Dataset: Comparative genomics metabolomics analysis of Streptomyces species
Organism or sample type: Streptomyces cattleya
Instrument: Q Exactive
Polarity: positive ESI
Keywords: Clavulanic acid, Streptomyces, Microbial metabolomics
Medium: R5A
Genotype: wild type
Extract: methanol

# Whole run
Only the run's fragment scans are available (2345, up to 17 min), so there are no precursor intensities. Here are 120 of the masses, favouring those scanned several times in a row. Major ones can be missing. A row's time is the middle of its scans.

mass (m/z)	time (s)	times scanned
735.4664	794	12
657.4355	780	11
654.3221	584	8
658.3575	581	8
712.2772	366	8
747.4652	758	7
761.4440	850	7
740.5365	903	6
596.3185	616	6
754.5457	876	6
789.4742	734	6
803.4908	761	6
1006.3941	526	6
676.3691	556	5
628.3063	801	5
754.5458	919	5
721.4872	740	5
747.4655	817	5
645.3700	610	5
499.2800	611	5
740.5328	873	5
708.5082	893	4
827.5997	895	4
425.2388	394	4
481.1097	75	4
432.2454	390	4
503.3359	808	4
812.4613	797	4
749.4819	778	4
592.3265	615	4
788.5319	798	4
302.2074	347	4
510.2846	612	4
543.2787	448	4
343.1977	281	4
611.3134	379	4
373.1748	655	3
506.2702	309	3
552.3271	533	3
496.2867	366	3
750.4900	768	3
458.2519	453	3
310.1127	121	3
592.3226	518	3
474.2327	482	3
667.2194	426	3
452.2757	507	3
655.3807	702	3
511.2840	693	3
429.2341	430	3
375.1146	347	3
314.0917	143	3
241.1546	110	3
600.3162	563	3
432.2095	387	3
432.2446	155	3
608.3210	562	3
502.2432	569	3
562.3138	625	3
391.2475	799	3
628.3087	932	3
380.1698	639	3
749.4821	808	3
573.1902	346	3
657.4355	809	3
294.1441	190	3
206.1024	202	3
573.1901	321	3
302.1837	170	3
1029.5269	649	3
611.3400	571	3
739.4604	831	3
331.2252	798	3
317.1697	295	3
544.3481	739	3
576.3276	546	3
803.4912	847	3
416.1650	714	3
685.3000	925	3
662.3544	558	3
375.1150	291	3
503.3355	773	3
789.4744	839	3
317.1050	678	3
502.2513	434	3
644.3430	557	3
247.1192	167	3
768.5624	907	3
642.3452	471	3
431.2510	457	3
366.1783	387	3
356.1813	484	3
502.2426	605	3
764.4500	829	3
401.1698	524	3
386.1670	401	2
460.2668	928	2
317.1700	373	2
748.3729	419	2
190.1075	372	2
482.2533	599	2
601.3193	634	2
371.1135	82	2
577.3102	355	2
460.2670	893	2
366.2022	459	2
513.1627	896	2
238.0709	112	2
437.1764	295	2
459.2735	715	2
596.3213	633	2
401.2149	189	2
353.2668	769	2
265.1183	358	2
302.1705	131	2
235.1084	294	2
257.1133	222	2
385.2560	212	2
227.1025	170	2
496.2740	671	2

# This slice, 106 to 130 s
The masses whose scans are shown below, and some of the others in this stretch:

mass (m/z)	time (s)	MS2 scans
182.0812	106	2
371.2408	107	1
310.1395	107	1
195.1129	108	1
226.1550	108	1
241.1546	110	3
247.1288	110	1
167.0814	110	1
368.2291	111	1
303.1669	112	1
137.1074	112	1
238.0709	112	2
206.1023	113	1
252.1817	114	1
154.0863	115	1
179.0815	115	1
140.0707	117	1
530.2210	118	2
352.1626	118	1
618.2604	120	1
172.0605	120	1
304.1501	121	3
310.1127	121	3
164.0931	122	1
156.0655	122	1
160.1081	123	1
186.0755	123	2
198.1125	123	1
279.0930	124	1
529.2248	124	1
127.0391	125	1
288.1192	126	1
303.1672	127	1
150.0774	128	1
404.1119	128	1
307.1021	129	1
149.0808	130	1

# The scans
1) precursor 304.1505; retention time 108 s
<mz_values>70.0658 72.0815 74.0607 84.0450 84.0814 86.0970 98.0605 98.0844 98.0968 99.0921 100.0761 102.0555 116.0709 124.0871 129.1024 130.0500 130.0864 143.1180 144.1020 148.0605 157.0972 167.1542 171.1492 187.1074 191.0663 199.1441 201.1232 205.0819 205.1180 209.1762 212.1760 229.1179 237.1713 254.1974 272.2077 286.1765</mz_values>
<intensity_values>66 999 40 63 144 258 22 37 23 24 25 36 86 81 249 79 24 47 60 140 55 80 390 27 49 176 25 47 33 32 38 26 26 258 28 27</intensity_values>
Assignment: C12H22N3O6+; most likely C12H21N3O6 as [M+H]+. No structure assigned. Estimated probability 0.96.
Peak formulas, by exact mass: m/z 70.0658 C4H8N+; m/z 72.0815 C4H10N+; m/z 74.0607 C3H8NO+; m/z 84.0450 C4H6NO+; m/z 84.0814 C5H10N+; m/z 86.0970 C5H12N+; m/z 116.0709 C5H10NO2+ (C7H12N2O4 lost); m/z 124.0871 C6H10N3+ (C6H12O6 lost); m/z 129.1024 C6H13N2O+ (C6H9NO5 lost); m/z 130.0500 C5H8NO3+ (C7H14N2O3 lost); m/z 143.1180 C7H15N2O+ (C5H7NO5 lost); m/z 144.1020 C7H14NO2+ (C5H8N2O4 lost); m/z 148.0605 C5H10NO4+ (C7H12N2O2 lost); m/z 157.0972 C7H13N2O2+ (C5H9NO4 lost); m/z 167.1542 C10H19N2+ (C2H3NO6 lost); m/z 171.1492 C9H19N2O+ (C3H3NO5 lost); m/z 191.0663 C6H11N2O5+ (C6H11NO lost); m/z 199.1441 C10H19N2O2+ (C2H3NO4 lost); m/z 205.0819 C7H13N2O5+ (C5H9NO lost)

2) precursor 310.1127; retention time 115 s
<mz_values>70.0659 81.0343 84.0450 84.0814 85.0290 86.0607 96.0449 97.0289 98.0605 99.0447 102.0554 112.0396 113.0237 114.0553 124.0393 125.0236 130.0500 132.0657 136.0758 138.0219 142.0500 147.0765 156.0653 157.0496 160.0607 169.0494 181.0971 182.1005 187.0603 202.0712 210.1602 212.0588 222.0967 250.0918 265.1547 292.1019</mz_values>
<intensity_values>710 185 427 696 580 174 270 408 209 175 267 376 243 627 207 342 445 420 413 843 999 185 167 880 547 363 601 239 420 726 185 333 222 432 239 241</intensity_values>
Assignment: Tentative composition C11H20NO9+. A better scan would help confirm this. Estimated probability 0.76.
Peak formulas, by exact mass: m/z 70.0659 C4H8N+; m/z 81.0343 C5H5O+; m/z 84.0450 C4H6NO+; m/z 84.0814 C5H10N+; m/z 85.0290 C4H5O2+; m/z 86.0607 C4H8NO+; m/z 96.0449 C5H6NO+; m/z 97.0289 C5H5O2+; m/z 98.0605 C5H8NO+; m/z 99.0447 C5H7O2+; m/z 102.0554 C4H8NO2+; m/z 112.0396 C5H6NO2+ (C6H14O7 lost); m/z 113.0237 C5H5O3+ (C6H15NO6 lost); m/z 114.0553 C5H8NO2+ (C6H12O7 lost); m/z 124.0393 C6H6NO2+; m/z 125.0236 C6H5O3+; m/z 130.0500 C5H8NO3+ (C6H12O6 lost); m/z 132.0657 C5H10NO3+ (C6H10O6 lost); m/z 136.0758 C8H10NO+; m/z 142.0500 C6H8NO3+ (C5H12O6 lost); m/z 156.0653 C7H10NO3+ (C4H10O6 lost); m/z 157.0496 C7H9O4+ (C4H11NO5 lost); m/z 160.0607 C6H10NO4+ (C5H10O5 lost); m/z 169.0494 C8H9O4+; m/z 187.0603 C8H11O5+ (C3H9NO4 lost); m/z 202.0712 C8H12NO5+ (C3H8O4 lost); m/z 222.0967 C8H16NO6+ (C3H4O3 lost); m/z 250.0918 C9H16NO7+ (C2H4O2 lost)

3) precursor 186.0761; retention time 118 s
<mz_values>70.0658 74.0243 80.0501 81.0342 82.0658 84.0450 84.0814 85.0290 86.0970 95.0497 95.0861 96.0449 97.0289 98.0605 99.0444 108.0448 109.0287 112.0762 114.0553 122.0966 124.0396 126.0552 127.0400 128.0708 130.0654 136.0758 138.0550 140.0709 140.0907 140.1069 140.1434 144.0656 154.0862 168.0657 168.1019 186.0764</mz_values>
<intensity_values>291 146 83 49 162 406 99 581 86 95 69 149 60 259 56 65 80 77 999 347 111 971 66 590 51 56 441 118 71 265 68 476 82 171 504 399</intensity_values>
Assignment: Composition C8H12NO4+; not identified further. Estimated probability 1.00.
Peak formulas, by exact mass: m/z 70.0658 C4H8N+ (C4H4O4 lost); m/z 74.0243 C2H4NO2+ (C6H8O2 lost); m/z 80.0501 C5H6N+ (C3H6O4 lost); m/z 81.0342 C5H5O+ (C3H7NO3 lost); m/z 82.0658 C5H8N+ (C3H4O4 lost); m/z 84.0450 C4H6NO+ (C4H6O3 lost); m/z 84.0814 C5H10N+ (C3H2O4 lost); m/z 85.0290 C4H5O2+ (C4H7NO2 lost); m/z 86.0970 C5H12N+ (C3O4 lost); m/z 95.0497 C6H7O+ (C2H5NO3 lost); m/z 95.0861 C7H11+ (CHNO4 lost); m/z 96.0449 C5H6NO+ (C3H6O3 lost); m/z 97.0289 C5H5O2+ (C3H7NO2 lost); m/z 98.0605 C5H8NO+ (C3H4O3 lost); m/z 99.0444 C5H7O2+ (C3H5NO2 lost); m/z 108.0448 C6H6NO+ (C2H6O3 lost); m/z 109.0287 C6H5O2+ (C2H7NO2 lost); m/z 112.0762 C6H10NO+ (C2H2O3 lost); m/z 114.0553 C5H8NO2+ (C3H4O2 lost); m/z 124.0396 C6H6NO2+ (C2H6O2 lost); m/z 126.0552 C6H8NO2+ (C2H4O2 lost); m/z 127.0400 C6H7O3+ (C2H5NO lost); m/z 128.0708 C6H10NO2+ (C2H2O2 lost); m/z 138.0550 C7H8NO2+ (CH4O2 lost); m/z 140.0709 C7H10NO2+ (CH2O2 lost); m/z 144.0656 C6H10NO3+ (C2H2O lost); m/z 168.0657 C8H10NO3+ (H2O lost); m/z 186.0764 C8H12NO4+ precursor

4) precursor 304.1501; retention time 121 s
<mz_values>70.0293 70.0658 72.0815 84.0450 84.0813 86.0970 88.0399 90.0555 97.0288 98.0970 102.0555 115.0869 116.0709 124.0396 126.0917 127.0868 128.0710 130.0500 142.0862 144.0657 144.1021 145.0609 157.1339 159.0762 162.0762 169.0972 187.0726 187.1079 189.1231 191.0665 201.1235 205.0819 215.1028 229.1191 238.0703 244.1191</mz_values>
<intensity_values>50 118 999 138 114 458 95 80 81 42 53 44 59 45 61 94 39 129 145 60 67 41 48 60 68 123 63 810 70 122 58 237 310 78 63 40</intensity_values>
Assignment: C12H22N3O6+; most likely C12H21N3O6 as [M+H]+. No structure assigned. Estimated probability 0.96. Class: Polypeptides.
Peak formulas, by exact mass: m/z 70.0293 C3H4NO+; m/z 70.0658 C4H8N+; m/z 72.0815 C4H10N+; m/z 84.0450 C4H6NO+; m/z 84.0813 C5H10N+; m/z 86.0970 C5H12N+; m/z 88.0399 C3H6NO2+; m/z 90.0555 C3H8NO2+; m/z 97.0288 C5H5O2+; m/z 98.0970 C6H12N+; m/z 102.0555 C4H8NO2+; m/z 115.0869 C5H11N2O+ (C7H11NO5 lost); m/z 116.0709 C5H10NO2+ (C7H12N2O4 lost); m/z 124.0396 C6H6NO2+ (C6H16N2O4 lost); m/z 126.0917 C7H12NO+ (C5H10N2O5 lost); m/z 127.0868 C6H11N2O+ (C6H11NO5 lost); m/z 130.0500 C5H8NO3+ (C7H14N2O3 lost); m/z 142.0862 C7H12NO2+ (C5H10N2O4 lost); m/z 144.0657 C6H10NO3+ (C6H12N2O3 lost); m/z 144.1021 C7H14NO2+ (C5H8N2O4 lost); m/z 145.0609 C5H9N2O3+ (C7H13NO3 lost); m/z 157.1339 C8H17N2O+ (C4H5NO5 lost); m/z 159.0762 C6H11N2O3+ (C6H11NO3 lost); m/z 162.0762 C6H12NO4+ (C6H10N2O2 lost); m/z 169.0972 C8H13N2O2+ (C4H9NO4 lost); m/z 187.0726 C7H11N2O4+ (C5H11NO2 lost); m/z 187.1079 C8H15N2O3+ (C4H7NO3 lost); m/z 189.1231 C8H17N2O3+ (C4H5NO3 lost); m/z 191.0665 C6H11N2O5+ (C6H11NO lost); m/z 201.1235 C9H17N2O3+ (C3H5NO3 lost); m/z 205.0819 C7H13N2O5+ (C5H9NO lost); m/z 215.1028 C9H15N2O4+ (C3H7NO2 lost); m/z 229.1191 C10H17N2O4+ (C2H5NO2 lost); m/z 244.1191 C11H18NO5+ (CH4N2O lost)

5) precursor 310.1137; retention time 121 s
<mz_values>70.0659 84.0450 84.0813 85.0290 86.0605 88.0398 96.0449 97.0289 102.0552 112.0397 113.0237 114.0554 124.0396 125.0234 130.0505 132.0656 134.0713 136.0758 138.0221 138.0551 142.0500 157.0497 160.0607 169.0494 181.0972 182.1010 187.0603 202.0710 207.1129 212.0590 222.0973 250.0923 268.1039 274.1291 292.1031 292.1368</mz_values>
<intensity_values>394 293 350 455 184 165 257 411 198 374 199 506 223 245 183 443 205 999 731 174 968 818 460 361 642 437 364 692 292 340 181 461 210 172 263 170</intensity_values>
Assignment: Tentative composition C11H20NO9+. A better scan would help confirm this. Estimated probability 0.79.
Peak formulas, by exact mass: m/z 70.0659 C4H8N+; m/z 84.0450 C4H6NO+; m/z 84.0813 C5H10N+; m/z 85.0290 C4H5O2+; m/z 86.0605 C4H8NO+; m/z 88.0398 C3H6NO2+; m/z 96.0449 C5H6NO+; m/z 97.0289 C5H5O2+; m/z 102.0552 C4H8NO2+; m/z 112.0397 C5H6NO2+ (C6H14O7 lost); m/z 113.0237 C5H5O3+ (C6H15NO6 lost); m/z 114.0554 C5H8NO2+ (C6H12O7 lost); m/z 124.0396 C6H6NO2+; m/z 125.0234 C6H5O3+; m/z 130.0505 C5H8NO3+ (C6H12O6 lost); m/z 132.0656 C5H10NO3+ (C6H10O6 lost); m/z 136.0758 C8H10NO+; m/z 138.0551 C7H8NO2+; m/z 142.0500 C6H8NO3+ (C5H12O6 lost); m/z 157.0497 C7H9O4+ (C4H11NO5 lost); m/z 160.0607 C6H10NO4+ (C5H10O5 lost); m/z 169.0494 C8H9O4+; m/z 187.0603 C8H11O5+ (C3H9NO4 lost); m/z 202.0710 C8H12NO5+ (C3H8O4 lost); m/z 222.0973 C8H16NO6+ (C3H4O3 lost); m/z 250.0923 C9H16NO7+ (C2H4O2 lost); m/z 268.1039 C9H18NO8+ (C2H2O lost); m/z 292.1031 C11H18NO8+ (H2O lost)

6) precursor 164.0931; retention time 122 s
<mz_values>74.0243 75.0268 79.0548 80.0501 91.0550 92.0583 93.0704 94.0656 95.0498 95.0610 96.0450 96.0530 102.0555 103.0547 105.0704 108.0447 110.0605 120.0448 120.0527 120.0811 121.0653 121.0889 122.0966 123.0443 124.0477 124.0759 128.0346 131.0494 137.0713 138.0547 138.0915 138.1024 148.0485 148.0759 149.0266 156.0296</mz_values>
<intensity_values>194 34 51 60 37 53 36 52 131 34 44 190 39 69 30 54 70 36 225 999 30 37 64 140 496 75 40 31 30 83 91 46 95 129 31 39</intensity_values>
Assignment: Tentative composition C7H10N5+. A better scan would help confirm this. Some main peaks are unassigned, so the spectrum may be mixed.

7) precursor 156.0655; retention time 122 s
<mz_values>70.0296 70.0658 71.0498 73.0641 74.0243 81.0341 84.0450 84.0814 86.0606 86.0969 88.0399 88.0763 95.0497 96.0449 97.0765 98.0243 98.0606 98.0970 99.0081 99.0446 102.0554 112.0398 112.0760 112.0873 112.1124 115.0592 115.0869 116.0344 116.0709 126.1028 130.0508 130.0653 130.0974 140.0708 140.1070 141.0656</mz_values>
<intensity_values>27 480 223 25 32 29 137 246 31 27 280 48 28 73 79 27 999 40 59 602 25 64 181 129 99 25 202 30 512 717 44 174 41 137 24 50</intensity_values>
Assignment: Composition C7H10NO3+; not identified further. Estimated probability 1.00.
Peak formulas, by exact mass: m/z 70.0658 C4H8N+ (C3H2O3 lost); m/z 71.0498 C4H7O+ (C3H3NO2 lost); m/z 84.0450 C4H6NO+ (C3H4O2 lost); m/z 84.0814 C5H10N+ (C2O3 lost); m/z 88.0399 C3H6NO2+ (C4H4O lost); m/z 96.0449 C5H6NO+ (C2H4O2 lost); m/z 98.0606 C5H8NO+ (C2H2O2 lost); m/z 99.0081 C4H3O3+ (C3H7N lost); m/z 99.0446 C5H7O2+ (C2H3NO lost); m/z 112.0398 C5H6NO2+ (C2H4O lost); m/z 112.0760 C6H10NO+ (CO2 lost); m/z 130.0508 C5H8NO3+ (C2H2 lost)

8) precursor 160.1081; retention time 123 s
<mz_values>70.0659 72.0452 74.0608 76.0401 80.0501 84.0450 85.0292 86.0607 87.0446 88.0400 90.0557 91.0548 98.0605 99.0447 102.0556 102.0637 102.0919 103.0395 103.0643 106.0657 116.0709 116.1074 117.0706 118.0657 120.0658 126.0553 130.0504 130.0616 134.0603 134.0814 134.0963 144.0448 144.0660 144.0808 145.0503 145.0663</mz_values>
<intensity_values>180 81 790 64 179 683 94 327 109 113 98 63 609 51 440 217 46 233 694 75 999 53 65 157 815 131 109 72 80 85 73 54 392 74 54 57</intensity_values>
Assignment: C6H14N3O2+; most likely C6H13N3O2 as [M+H]+. No structure assigned. Estimated probability 0.77.
Peak formulas, by exact mass: m/z 70.0659 C4H8N+ (C2H6N2O2 lost); m/z 72.0452 C3H6NO+ (C3H8N2O lost); m/z 74.0608 C3H8NO+ (C3H6N2O lost); m/z 76.0401 C2H6NO2+ (C4H8N2 lost); m/z 80.0501 C5H6N+; m/z 84.0450 C4H6NO+ (C2H8N2O lost); m/z 85.0292 C4H5O2+ (C2H9N3 lost); m/z 86.0607 C4H8NO+ (C2H6N2O lost); m/z 87.0446 C4H7O2+ (C2H7N3 lost); m/z 88.0400 C3H6NO2+ (C3H8N2 lost); m/z 90.0557 C3H8NO2+ (C3H6N2 lost); m/z 98.0605 C5H8NO+ (CH6N2O lost); m/z 99.0447 C5H7O2+ (CH7N3 lost); m/z 102.0556 C4H8NO2+ (C2H6N2 lost); m/z 102.0919 C5H12NO+ (CH2N2O lost); m/z 116.0709 C5H10NO2+ (CH4N2 lost); m/z 130.0616 C4H8N3O2+ (C2H6 lost)

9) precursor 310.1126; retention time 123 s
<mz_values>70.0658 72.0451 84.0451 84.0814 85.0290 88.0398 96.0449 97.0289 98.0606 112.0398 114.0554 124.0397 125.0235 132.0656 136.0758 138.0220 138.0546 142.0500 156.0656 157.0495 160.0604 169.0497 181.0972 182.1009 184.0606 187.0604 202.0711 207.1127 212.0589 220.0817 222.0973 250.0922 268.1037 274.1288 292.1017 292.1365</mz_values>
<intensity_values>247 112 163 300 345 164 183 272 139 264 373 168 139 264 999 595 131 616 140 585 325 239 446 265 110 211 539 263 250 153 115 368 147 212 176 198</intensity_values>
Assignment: Tentative composition C11H20NO9+. A better scan would help confirm this. Estimated probability 0.77.
Peak formulas, by exact mass: m/z 70.0658 C4H8N+; m/z 72.0451 C3H6NO+; m/z 84.0451 C4H6NO+; m/z 84.0814 C5H10N+; m/z 85.0290 C4H5O2+; m/z 88.0398 C3H6NO2+; m/z 96.0449 C5H6NO+; m/z 97.0289 C5H5O2+; m/z 98.0606 C5H8NO+; m/z 112.0398 C5H6NO2+ (C6H14O7 lost); m/z 114.0554 C5H8NO2+ (C6H12O7 lost); m/z 124.0397 C6H6NO2+; m/z 125.0235 C6H5O3+; m/z 132.0656 C5H10NO3+ (C6H10O6 lost); m/z 136.0758 C8H10NO+; m/z 138.0546 C7H8NO2+; m/z 142.0500 C6H8NO3+ (C5H12O6 lost); m/z 156.0656 C7H10NO3+ (C4H10O6 lost); m/z 157.0495 C7H9O4+ (C4H11NO5 lost); m/z 160.0604 C6H10NO4+ (C5H10O5 lost); m/z 169.0497 C8H9O4+; m/z 184.0606 C8H10NO4+; m/z 187.0604 C8H11O5+ (C3H9NO4 lost); m/z 202.0711 C8H12NO5+ (C3H8O4 lost); m/z 220.0817 C8H14NO6+ (C3H6O3 lost); m/z 222.0973 C8H16NO6+ (C3H4O3 lost); m/z 250.0922 C9H16NO7+ (C2H4O2 lost); m/z 268.1037 C9H18NO8+ (C2H2O lost)

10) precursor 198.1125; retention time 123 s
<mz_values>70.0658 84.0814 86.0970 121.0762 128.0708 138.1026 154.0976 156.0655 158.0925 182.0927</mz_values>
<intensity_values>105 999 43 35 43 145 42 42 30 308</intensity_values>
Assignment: Composition C10H16NO3+; not identified further. Estimated probability 0.92.
Peak formulas, by exact mass: m/z 70.0658 C4H8N+ (C6H8O3 lost); m/z 84.0814 C5H10N+ (C5H6O3 lost); m/z 86.0970 C5H12N+ (C5H4O3 lost); m/z 128.0708 C6H10NO2+ (C4H6O lost); m/z 156.0655 C7H10NO3+ (C3H6 lost)

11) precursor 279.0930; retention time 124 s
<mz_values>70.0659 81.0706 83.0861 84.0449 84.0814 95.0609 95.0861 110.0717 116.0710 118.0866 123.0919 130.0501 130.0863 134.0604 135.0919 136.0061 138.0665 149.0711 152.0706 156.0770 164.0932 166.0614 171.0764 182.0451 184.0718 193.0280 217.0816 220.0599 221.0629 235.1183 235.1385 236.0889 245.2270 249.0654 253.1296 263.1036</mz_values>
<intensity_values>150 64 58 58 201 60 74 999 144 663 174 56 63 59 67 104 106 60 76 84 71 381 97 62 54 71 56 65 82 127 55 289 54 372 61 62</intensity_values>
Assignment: Mass differences fit HNCO to 236.0889. By mass alone: 152.0706 C8H10NO2+, 138.0665 C6H8N3O+, 135.0919 C8H11N2+, 123.0919 C7H11N2+, 110.0717 C5H8N3+, 95.0609 C5H7N2+, 84.0814 C5H10N+, 84.0449 C4H6NO+. Commonly read as 110.0717 (histidine immonium), 84.0814 (lysine or pipecolate immonium), though other structures fit.

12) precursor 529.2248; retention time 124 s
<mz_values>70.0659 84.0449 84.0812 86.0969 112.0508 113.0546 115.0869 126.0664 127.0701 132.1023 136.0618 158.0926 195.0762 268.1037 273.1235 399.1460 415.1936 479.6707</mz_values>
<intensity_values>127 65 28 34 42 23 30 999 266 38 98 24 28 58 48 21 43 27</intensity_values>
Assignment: By mass alone: 136.0618 C5H6N5+, 126.0664 C5H8N3O+, 84.0449 C4H6NO+.

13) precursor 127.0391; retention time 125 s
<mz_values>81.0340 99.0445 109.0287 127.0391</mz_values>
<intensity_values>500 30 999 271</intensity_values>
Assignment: Composition C6H7O3+; not identified further. Estimated probability 1.00.
Peak formulas, by exact mass: m/z 81.0340 C5H5O+ (CH2O2 lost); m/z 109.0287 C6H5O2+ (H2O lost); m/z 127.0391 C6H7O3+ precursor

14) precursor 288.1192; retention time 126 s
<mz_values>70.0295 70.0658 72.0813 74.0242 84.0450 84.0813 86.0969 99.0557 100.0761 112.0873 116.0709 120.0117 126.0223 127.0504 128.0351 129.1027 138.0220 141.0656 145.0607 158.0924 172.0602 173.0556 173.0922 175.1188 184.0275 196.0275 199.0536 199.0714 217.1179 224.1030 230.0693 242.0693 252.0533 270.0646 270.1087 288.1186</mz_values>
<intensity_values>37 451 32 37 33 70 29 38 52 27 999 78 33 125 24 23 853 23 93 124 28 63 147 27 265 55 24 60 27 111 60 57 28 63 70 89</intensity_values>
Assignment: C11H18N3O6+; most likely C11H17N3O6 as [M+H]+. No structure assigned. Estimated probability 0.99.
Possible structures for C11H17N3O6 [M+H]+ (probability): 50% Asp-Gly-Pro, NC(CC(=O)O)C(=O)NCC(=O)N1CCCC1C(=O)O; 50% something else
Peak formulas, by exact mass: m/z 70.0658 C4H8N+; m/z 84.0813 C5H10N+; m/z 100.0761 C5H10NO+ (C6H8N2O5 lost); m/z 116.0709 C5H10NO2+ (C6H8N2O4 lost); m/z 127.0504 C5H7N2O2+ (C6H11NO4 lost); m/z 145.0607 C5H9N2O3+ (C6H9NO3 lost); m/z 158.0924 C6H12N3O2+ (C5H6O4 lost); m/z 173.0556 C6H9N2O4+ (C5H9NO2 lost); m/z 173.0922 C7H13N2O3+ (C4H5NO3 lost); m/z 199.0714 C8H11N2O4+ (C3H7NO2 lost); m/z 224.1030 C10H14N3O3+ (CH2O2 + H2O lost); m/z 270.1087 C11H16N3O5+ (H2O lost); m/z 288.1186 C11H18N3O6+ precursor

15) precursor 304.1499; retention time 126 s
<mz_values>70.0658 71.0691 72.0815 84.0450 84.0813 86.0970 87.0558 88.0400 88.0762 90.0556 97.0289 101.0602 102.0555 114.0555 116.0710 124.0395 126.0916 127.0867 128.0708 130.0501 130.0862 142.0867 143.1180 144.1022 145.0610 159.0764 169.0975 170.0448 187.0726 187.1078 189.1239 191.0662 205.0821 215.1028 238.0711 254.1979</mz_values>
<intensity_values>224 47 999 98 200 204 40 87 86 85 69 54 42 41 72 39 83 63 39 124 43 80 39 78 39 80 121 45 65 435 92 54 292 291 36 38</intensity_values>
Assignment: C12H22N3O6+; most likely C12H21N3O6 as [M+H]+. No structure assigned. Estimated probability 0.95. Class: Polypeptides.
Peak formulas, by exact mass: m/z 70.0658 C4H8N+; m/z 72.0815 C4H10N+; m/z 84.0450 C4H6NO+; m/z 84.0813 C5H10N+; m/z 86.0970 C5H12N+; m/z 87.0558 C3H7N2O+; m/z 88.0400 C3H6NO2+; m/z 88.0762 C4H10NO+; m/z 90.0556 C3H8NO2+; m/z 97.0289 C5H5O2+; m/z 101.0602 C5H9O2+; m/z 102.0555 C4H8NO2+; m/z 114.0555 C5H8NO2+ (C7H14N2O4 lost); m/z 116.0710 C5H10NO2+ (C7H12N2O4 lost); m/z 126.0916 C7H12NO+ (C5H10N2O5 lost); m/z 127.0867 C6H11N2O+ (C6H11NO5 lost); m/z 130.0501 C5H8NO3+ (C7H14N2O3 lost); m/z 130.0862 C6H12NO2+ (C6H10N2O4 lost); m/z 142.0867 C7H12NO2+ (C5H10N2O4 lost); m/z 144.1022 C7H14NO2+ (C5H8N2O4 lost); m/z 159.0764 C6H11N2O3+ (C6H11NO3 lost); m/z 169.0975 C8H13N2O2+ (C4H9NO4 lost); m/z 170.0448 C7H8NO4+ (C5H14N2O2 lost); m/z 187.0726 C7H11N2O4+ (C5H11NO2 lost); m/z 187.1078 C8H15N2O3+ (C4H7NO3 lost); m/z 189.1239 C8H17N2O3+ (C4H5NO3 lost); m/z 191.0662 C6H11N2O5+ (C6H11NO lost); m/z 205.0821 C7H13N2O5+ (C5H9NO lost); m/z 215.1028 C9H15N2O4+ (C3H7NO2 lost)

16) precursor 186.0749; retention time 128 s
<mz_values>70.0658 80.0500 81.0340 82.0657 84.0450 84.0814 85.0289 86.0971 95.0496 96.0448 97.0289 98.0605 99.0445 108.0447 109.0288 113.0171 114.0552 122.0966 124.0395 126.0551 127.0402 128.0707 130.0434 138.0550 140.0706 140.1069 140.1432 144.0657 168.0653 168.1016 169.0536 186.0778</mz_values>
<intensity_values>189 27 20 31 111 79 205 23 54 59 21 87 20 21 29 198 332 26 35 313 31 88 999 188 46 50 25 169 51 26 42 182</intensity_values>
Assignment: Mass differences fit C2H2O to 144.0657, C2H4O2 to 126.0551. By mass alone: 168.0653 C8H10NO3+, 144.0657 C6H10NO3+, 138.0550 C7H8NO2+, 128.0707 C6H10NO2+, 126.0551 C6H8NO2+, 114.0552 C5H8NO2+, 98.0605 C5H8NO+, 96.0448 C5H6NO+, 95.0496 C6H7O+, 85.0289 C4H5O2+, 84.0814 C5H10N+, 84.0450 C4H6NO+.

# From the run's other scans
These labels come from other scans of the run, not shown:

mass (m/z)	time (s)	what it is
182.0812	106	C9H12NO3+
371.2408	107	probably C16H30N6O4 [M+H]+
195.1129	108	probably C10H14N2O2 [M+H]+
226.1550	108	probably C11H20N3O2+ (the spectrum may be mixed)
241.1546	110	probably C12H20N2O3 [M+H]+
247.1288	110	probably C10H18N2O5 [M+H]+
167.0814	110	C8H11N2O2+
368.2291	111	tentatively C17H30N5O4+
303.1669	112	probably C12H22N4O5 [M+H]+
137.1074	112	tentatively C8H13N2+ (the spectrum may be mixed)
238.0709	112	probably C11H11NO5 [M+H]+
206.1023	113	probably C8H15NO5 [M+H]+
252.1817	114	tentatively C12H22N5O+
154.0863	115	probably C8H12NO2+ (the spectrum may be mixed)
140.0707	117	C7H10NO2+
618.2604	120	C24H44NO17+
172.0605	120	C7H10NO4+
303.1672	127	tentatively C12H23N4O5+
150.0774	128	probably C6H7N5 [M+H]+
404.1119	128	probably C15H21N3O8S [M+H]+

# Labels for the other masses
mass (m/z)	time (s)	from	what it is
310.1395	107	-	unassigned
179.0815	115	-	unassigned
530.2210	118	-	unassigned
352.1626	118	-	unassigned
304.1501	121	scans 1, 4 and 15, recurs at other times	probably C12H21N3O6 [M+H]+ (perhaps background, or a peak's tail)
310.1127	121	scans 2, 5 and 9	tentatively C11H20NO9+
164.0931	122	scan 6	tentatively C7H10N5+ (the spectrum may be mixed)
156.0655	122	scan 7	C7H10NO3+
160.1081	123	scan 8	probably C6H13N3O2 [M+H]+
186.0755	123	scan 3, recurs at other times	C8H12NO4+ (perhaps background, or a peak's tail)
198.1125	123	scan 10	C10H16NO3+
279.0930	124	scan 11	unassigned
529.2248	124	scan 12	unassigned
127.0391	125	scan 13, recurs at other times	C6H7O3+ (perhaps background, or a peak's tail)
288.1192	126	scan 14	probably C11H17N3O6 [M+H]+
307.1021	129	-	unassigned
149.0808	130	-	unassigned